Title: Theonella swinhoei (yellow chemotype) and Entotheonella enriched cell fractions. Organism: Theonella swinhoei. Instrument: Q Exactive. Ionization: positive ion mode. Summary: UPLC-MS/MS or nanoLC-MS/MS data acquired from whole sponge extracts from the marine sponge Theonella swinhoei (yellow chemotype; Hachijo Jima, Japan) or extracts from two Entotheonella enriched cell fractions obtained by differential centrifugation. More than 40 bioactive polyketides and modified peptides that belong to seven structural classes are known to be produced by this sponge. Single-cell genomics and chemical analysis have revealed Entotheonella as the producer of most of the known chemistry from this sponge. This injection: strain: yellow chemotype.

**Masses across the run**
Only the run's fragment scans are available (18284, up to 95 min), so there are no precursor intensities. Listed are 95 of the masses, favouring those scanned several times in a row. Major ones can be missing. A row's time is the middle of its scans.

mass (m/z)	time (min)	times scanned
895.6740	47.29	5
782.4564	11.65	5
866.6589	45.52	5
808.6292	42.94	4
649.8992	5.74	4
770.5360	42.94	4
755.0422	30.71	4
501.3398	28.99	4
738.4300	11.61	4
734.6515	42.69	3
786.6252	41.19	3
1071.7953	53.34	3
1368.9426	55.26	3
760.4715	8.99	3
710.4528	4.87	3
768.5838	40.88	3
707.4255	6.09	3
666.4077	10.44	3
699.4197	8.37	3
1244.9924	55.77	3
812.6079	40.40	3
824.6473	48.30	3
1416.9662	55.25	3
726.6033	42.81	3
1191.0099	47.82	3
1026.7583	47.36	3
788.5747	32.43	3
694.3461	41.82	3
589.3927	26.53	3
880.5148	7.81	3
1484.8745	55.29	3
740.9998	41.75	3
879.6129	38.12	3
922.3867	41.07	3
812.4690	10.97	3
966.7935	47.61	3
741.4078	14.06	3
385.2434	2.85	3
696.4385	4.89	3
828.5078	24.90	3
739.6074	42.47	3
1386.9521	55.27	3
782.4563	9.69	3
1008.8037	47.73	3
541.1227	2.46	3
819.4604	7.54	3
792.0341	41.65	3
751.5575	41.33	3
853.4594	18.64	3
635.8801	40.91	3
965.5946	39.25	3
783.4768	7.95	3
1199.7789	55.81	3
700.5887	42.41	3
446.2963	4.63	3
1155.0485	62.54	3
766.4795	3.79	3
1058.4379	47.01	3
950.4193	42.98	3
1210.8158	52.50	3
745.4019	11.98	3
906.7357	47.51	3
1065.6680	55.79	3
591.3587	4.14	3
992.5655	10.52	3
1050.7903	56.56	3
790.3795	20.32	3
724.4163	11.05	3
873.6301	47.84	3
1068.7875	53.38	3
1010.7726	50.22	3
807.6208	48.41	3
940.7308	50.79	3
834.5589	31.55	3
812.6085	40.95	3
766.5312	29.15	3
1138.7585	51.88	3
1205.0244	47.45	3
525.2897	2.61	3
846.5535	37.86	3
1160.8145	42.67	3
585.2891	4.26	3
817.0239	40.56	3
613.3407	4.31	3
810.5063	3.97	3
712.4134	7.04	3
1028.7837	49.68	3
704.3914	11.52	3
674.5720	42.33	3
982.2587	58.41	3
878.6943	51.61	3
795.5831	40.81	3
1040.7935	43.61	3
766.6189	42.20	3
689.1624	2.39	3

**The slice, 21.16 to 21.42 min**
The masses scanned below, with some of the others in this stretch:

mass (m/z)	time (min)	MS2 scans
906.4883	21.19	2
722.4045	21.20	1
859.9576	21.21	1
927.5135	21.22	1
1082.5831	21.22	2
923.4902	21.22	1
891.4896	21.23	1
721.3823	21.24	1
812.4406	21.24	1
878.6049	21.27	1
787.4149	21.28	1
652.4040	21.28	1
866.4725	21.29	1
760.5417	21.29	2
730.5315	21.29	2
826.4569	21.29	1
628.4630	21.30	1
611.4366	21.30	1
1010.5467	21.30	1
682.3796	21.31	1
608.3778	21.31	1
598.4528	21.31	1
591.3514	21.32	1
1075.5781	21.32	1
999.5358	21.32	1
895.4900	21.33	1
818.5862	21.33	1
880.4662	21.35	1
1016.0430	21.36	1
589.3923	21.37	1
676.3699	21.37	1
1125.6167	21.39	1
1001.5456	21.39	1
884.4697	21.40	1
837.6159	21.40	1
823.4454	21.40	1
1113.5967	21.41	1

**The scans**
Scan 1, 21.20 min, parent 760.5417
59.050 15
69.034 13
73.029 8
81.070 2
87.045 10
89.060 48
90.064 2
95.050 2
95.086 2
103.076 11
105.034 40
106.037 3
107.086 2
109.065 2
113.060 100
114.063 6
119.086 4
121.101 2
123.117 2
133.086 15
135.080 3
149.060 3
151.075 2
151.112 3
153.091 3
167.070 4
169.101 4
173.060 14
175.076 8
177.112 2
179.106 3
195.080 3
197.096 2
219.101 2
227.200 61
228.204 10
Ion C37H78NO14+, likely [M+NH4]+ of C37H74O14; structure open. (p = 0.83).
Fragment ions:
- 227.200 = C14H27O2+
- 175.076 = C11H11O2+
- 119.086 = C9H11+
- 113.060 = C6H9O2+
- 105.034 = C7H5O+
- 103.076 = C5H11O2+
- 89.060 = C4H9O2+
- 87.045 = C4H7O2+
- 73.029 = C3H5O2+
- 69.034 = C4H5O+
- 59.050 = C3H7O+
Structure candidates for C37H74O14 [M+NH4]+, most likely first:
- CCCCCCCCCCCC(=O)OCCOCCOCCOCCOCCOCCOCCOCCOCCOCCOCCOCCOC, p=47%
- not listed, p=53%

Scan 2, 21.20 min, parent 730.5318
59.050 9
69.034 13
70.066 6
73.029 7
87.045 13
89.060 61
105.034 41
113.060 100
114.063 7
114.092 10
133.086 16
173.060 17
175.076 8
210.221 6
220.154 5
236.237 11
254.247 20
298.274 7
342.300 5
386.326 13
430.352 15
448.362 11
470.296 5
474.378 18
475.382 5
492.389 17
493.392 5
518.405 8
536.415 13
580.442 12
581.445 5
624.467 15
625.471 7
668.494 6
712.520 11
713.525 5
Tentative composition C36H76NO13+. (p = 0.51).
Fragment ions:
- 712.520 = C36H74NO12+
- 668.494 = C34H70NO11+
- 624.467 = C32H66NO10+
- 580.442 = C30H62NO9+
- 536.415 = C28H58NO8+
- 492.389 = C26H54NO7+
- 470.296 = C21H44NO10+
- 448.362 = C24H50NO6+
- 386.326 = C22H44NO4+
- 342.300 = C20H40NO3+
- 298.274 = C18H36NO2+
- 254.247 = C16H32NO+
- 236.237 = C16H30N+
- 220.154 = C10H22NO4+
- 210.221 = C14H28N+
- 175.076 = C11H11O2+
- 114.092 = C6H12NO+
- 113.060 = C6H9O2+
- 105.034 = C7H5O+
- 89.060 = C4H9O2+
- 87.045 = C4H7O2+
- 73.029 = C3H5O2+
- 70.066 = C4H8N+
- 69.034 = C4H5O+
- 59.050 = C3H7O+
Structure candidates for C36H75NO13 [M+H]+, most likely first:
- CCCCCCCCCCC(O)CN(CCOCCOCCOCCOCCOCCO)CCOCCOCCOCCOCCOCCO (in silico), p=10%
- not listed, p=90%

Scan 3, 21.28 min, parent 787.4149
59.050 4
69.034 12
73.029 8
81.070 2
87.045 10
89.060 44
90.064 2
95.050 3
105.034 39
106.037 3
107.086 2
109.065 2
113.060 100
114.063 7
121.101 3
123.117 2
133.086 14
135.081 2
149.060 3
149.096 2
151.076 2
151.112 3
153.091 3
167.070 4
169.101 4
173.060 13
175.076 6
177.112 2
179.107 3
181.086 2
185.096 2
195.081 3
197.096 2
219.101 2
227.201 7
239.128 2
Low-mass fragments fit 89.060 C4H9O2+, 87.045 C4H7O2+, 73.029 C3H5O2+. Possible markers: 89.060 (polyethylene glycol unit).

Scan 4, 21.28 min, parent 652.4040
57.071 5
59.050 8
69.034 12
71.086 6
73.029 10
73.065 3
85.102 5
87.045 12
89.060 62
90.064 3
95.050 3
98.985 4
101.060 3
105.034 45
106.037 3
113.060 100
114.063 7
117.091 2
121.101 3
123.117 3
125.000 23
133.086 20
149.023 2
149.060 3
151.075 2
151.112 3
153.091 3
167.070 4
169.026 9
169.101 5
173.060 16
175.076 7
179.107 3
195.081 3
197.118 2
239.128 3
Tentative composition C35H58NO10+. The call may need more than this one scan. (p = 0.61).
Fragment ions:
- 175.076 = C11H11O2+
- 169.101 = C13H13+
- 113.060 = C6H9O2+
- 105.034 = C7H5O+
- 87.045 = C4H7O2+
- 85.102 = C6H13+
- 73.029 = C3H5O2+
- 71.086 = C5H11+
- 69.034 = C4H5O+
- 59.050 = C3H7O+
- 57.071 = C4H9+

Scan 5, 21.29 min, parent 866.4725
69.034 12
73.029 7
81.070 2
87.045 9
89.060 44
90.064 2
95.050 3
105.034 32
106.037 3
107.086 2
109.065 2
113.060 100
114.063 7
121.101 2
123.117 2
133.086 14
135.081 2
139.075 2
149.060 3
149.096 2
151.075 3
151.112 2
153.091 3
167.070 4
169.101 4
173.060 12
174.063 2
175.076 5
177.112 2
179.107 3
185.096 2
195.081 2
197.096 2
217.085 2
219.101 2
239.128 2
Low-mass fragments fit 89.060 C4H9O2+, 87.045 C4H7O2+, 73.029 C3H5O2+. Possible markers: 89.060 (polyethylene glycol unit).

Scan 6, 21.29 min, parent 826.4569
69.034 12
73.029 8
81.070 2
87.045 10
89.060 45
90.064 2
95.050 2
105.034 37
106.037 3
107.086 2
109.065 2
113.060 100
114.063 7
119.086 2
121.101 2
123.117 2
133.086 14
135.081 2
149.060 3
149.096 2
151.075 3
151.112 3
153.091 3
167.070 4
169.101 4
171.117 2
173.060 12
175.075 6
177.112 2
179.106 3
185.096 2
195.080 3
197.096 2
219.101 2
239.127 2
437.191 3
Low-mass fragments fit 89.060 C4H9O2+, 87.045 C4H7O2+, 73.029 C3H5O2+. Possible markers: 89.060 (polyethylene glycol unit).

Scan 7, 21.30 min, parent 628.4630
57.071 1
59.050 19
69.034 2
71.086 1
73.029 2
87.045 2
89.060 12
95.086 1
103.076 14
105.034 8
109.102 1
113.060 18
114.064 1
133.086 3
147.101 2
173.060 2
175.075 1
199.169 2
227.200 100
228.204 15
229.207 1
Ion C31H66NO11+, likely [M+NH4]+ of C31H62O11; structure open. (p = 0.96).
Fragment ions:
- 227.200 = C14H27O2+
- 113.060 = C6H9O2+
- 105.034 = C7H5O+
- 103.076 = C5H11O2+
- 89.060 = C4H9O2+
- 59.050 = C3H7O+
Structure candidates for C31H62O11 [M+NH4]+, most likely first:
- CCCCCCCCCCCC(=O)OCCOCCOCCOCCOCCOCCOCCOCCOCCOC, p=58%
- not listed, p=42%

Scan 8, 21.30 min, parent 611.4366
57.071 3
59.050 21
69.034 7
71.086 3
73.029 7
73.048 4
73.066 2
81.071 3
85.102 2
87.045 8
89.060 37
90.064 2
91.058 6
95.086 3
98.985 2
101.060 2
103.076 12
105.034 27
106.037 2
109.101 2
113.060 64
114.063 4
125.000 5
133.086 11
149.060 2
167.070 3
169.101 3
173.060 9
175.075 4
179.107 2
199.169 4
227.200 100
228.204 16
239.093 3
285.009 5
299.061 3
Tentative composition C31H63O11+. (p = 0.75).
Fragment ions:
- 227.200 = C14H27O2+
- 113.060 = C6H9O2+
- 105.034 = C7H5O+
- 103.076 = C5H11O2+
- 89.060 = C4H9O2+
- 87.045 = C4H7O2+
- 73.029 = C3H5O2+
- 69.034 = C4H5O+
- 59.050 = C3H7O+

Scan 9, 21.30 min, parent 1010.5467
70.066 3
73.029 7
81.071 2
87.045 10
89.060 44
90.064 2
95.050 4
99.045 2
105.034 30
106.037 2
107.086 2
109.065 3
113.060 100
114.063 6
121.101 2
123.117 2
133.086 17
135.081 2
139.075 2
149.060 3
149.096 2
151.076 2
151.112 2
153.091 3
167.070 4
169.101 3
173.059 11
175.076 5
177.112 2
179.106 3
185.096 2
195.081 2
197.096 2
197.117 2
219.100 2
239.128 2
Low-mass fragments fit 89.060 C4H9O2+, 87.045 C4H7O2+, 73.029 C3H5O2+. Possible markers: 89.060 (polyethylene glycol unit).

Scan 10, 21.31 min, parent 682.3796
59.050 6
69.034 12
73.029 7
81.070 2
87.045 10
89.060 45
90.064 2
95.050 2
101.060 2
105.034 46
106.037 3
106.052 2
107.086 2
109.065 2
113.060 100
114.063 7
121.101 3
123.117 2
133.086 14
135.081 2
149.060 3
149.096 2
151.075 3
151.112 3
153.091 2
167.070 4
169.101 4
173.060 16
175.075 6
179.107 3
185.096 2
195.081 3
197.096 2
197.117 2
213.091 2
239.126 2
Low-mass fragments fit 89.060 C4H9O2+, 87.045 C4H7O2+, 73.029 C3H5O2+, 59.050 C3H7O+. Possible markers: 89.060 (polyethylene glycol unit). Tentative formulas, best first: C35H56NO12+, score 0.30.

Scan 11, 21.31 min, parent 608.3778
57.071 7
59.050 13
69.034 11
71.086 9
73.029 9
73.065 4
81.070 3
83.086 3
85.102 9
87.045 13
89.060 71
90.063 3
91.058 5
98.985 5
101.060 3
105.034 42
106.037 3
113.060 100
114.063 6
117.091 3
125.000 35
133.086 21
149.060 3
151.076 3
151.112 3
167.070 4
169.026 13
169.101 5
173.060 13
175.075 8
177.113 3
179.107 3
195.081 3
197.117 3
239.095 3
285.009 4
Low-mass fragments fit 89.060 C4H9O2+, 87.045 C4H7O2+, 85.102 C6H13+, 73.029 C3H5O2+, 71.086 C5H11+, 59.050 C3H7O+, 57.071 C4H9+. Possible markers: 89.060 (polyethylene glycol unit).

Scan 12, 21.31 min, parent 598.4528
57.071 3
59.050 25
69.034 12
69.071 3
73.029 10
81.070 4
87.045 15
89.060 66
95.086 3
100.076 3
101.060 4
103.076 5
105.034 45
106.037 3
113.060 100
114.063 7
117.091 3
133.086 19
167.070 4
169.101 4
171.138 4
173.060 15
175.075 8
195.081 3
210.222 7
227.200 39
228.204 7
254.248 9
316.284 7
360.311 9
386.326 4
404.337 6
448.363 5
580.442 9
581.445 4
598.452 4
Tentative formulas, best first: C30H64NO10+, score 0.72. The first would be C30H63NO10 as [M+H]+. If C30H64NO10+: fragment formulas: 580.442 C30H62NO9+, 448.363 C24H50NO6+, 404.337 C22H46NO5+, 360.311 C20H42NO4+, 316.284 C18H38NO3+, 254.248 C16H32NO+, 227.200 C14H27O2+, 210.222 C14H28N+, 175.075 C11H11O2+, 171.138 C10H19O2+, 169.101 C13H13+, 113.060 C6H9O2+, 105.034 C7H5O+, 103.076 C5H11O2+, 101.060 C5H9O2+, 89.060 C4H9O2+, 87.045 C4H7O2+, 81.070 C6H9+, 73.029 C3H5O2+, 69.034 C4H5O+, 59.050 C3H7O+.

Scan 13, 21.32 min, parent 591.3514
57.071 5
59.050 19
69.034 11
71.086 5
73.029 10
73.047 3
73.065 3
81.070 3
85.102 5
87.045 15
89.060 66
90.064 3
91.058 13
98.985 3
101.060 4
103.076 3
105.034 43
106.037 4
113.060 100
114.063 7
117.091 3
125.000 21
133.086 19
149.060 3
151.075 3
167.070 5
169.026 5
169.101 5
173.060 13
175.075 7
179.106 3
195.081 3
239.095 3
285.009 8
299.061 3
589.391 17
Tentative composition C26H56O12P+. (p = 0.69).
Fragment ions:
- 175.075 = C11H11O2+
- 169.026 = C4H10O5P+
- 167.070 = C9H11O3+
- 125.000 = C2H6O4P+
- 113.060 = C6H9O2+
- 105.034 = C7H5O+
- 101.060 = C5H9O2+
- 89.060 = C4H9O2+
- 87.045 = C4H7O2+
- 85.102 = C6H13+
- 73.029 = C3H5O2+
- 71.086 = C5H11+
- 69.034 = C4H5O+
- 59.050 = C3H7O+
- 57.071 = C4H9+
Structure candidates for C26H55O12P [M+H]+, most likely first:
- CCCCCCCCCCOCCOCCOCCOCCOCCOCCOCCOCCOP(=O)(O)O (in silico), p=17%
- not listed, p=83%

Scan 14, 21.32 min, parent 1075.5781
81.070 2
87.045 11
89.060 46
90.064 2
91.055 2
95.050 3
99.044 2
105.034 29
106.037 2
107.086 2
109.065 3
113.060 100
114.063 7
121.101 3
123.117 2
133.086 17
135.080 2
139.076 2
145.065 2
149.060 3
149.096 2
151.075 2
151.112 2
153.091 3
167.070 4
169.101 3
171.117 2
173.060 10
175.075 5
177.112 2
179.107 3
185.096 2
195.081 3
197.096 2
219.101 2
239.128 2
Low-mass fragments fit 89.060 C4H9O2+, 87.045 C4H7O2+. Possible markers: 89.060 (polyethylene glycol unit).

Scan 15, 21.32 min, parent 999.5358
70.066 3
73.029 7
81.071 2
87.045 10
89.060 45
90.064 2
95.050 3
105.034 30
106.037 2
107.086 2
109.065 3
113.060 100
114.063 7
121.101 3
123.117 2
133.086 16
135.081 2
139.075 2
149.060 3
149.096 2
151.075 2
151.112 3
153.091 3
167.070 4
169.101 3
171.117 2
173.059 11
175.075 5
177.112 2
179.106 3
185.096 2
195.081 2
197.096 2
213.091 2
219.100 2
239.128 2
Low-mass fragments fit 89.060 C4H9O2+, 87.045 C4H7O2+, 73.029 C3H5O2+. Possible markers: 89.060 (polyethylene glycol unit).

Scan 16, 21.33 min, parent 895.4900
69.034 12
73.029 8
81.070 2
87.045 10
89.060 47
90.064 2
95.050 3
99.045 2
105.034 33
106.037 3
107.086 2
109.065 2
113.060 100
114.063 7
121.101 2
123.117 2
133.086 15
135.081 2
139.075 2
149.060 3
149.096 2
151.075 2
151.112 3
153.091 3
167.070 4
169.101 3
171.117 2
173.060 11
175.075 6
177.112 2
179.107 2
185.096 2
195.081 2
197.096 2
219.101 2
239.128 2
Low-mass fragments fit 89.060 C4H9O2+, 87.045 C4H7O2+, 73.029 C3H5O2+. Possible markers: 89.060 (polyethylene glycol unit).

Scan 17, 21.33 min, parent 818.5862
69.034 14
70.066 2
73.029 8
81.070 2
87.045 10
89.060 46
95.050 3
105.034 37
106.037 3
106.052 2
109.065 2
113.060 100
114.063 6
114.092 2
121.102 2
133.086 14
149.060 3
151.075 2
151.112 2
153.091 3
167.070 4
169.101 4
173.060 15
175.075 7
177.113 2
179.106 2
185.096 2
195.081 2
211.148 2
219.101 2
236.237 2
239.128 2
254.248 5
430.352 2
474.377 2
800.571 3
Low-mass fragments fit 89.060 C4H9O2+, 87.045 C4H7O2+, 73.029 C3H5O2+. Possible markers: 89.060 (polyethylene glycol unit).

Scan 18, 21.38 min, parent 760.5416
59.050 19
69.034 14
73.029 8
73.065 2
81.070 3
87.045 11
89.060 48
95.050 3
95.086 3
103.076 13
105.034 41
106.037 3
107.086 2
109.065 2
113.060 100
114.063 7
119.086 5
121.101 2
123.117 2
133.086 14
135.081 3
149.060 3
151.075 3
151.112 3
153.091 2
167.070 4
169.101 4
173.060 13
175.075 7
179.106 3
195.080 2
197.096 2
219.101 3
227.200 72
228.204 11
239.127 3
Ion C37H78NO14+, likely [M+NH4]+ of C37H74O14; structure open. (p = 0.83).
Fragment ions:
- 227.200 = C14H27O2+
- 175.075 = C11H11O2+
- 169.101 = C13H13+
- 119.086 = C9H11+
- 113.060 = C6H9O2+
- 105.034 = C7H5O+
- 103.076 = C5H11O2+
- 89.060 = C4H9O2+
- 87.045 = C4H7O2+
- 73.029 = C3H5O2+
- 69.034 = C4H5O+
- 59.050 = C3H7O+
Structure candidates for C37H74O14 [M+NH4]+, most likely first:
- CCCCCCCCCCCC(=O)OCCOCCOCCOCCOCCOCCOCCOCCOCCOCCOCCOCCOC, p=47%
- not listed, p=53%

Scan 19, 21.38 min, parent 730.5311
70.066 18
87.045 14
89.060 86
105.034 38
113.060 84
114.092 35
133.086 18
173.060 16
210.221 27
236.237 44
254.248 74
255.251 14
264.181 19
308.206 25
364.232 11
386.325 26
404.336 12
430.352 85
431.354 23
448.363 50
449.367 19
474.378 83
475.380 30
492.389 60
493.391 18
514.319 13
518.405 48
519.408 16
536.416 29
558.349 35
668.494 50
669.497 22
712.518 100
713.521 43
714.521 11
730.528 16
Tentative composition C36H76NO13+. The call may need more than this one scan. (p = 0.68).
Fragment ions:
- 730.528 = C36H76NO13+ precursor
- 712.518 = C36H74NO12+
- 668.494 = C34H70NO11+
- 558.349 = C25H52NO12+
- 536.416 = C28H58NO8+
- 514.319 = C23H48NO11+
- 492.389 = C26H54NO7+
- 448.363 = C24H50NO6+
- 404.336 = C22H46NO5+
- 386.325 = C22H44NO4+
- 308.206 = C14H30NO6+
- 264.181 = C12H26NO5+
- 254.248 = C16H32NO+
- 236.237 = C16H30N+
- 210.221 = C14H28N+
- 113.060 = C6H9O2+
- 105.034 = C7H5O+
- 89.060 = C4H9O2+
- 87.045 = C4H7O2+

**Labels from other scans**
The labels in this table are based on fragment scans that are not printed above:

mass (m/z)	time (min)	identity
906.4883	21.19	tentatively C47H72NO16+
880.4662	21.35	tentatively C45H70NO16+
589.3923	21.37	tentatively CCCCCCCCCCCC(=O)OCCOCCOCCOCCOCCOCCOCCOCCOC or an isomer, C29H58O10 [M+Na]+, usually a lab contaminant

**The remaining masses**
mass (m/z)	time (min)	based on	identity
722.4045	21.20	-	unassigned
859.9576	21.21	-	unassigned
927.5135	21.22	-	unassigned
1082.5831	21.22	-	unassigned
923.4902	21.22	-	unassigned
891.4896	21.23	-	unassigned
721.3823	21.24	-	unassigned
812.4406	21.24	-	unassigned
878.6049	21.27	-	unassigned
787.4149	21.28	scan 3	unassigned
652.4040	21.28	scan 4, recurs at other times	tentatively C35H58NO10+ (perhaps background, or a peak's tail)
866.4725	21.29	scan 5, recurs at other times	unassigned (perhaps background, or a peak's tail)
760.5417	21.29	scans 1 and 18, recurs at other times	probably C37H74O14 [M+NH4]+ (perhaps background, or a peak's tail)
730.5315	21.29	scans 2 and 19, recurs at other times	tentatively C36H76NO13+ (perhaps background, or a peak's tail)
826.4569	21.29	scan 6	unassigned
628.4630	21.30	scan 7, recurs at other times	probably C31H62O11 [M+NH4]+ (perhaps background, or a peak's tail)
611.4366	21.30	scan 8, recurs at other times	tentatively C31H63O11+ (perhaps background, or a peak's tail)
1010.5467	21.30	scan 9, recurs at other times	unassigned (perhaps background, or a peak's tail)
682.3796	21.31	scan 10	unassigned
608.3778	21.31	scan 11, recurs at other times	unassigned (perhaps background, or a peak's tail)
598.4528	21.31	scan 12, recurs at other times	unassigned (perhaps background, or a peak's tail)
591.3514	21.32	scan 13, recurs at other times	tentatively C26H56O12P+ (perhaps background, or a peak's tail)
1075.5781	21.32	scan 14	unassigned
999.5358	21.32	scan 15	unassigned
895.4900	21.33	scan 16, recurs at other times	unassigned (perhaps background, or a peak's tail)
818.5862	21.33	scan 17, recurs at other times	unassigned (perhaps background, or a peak's tail)
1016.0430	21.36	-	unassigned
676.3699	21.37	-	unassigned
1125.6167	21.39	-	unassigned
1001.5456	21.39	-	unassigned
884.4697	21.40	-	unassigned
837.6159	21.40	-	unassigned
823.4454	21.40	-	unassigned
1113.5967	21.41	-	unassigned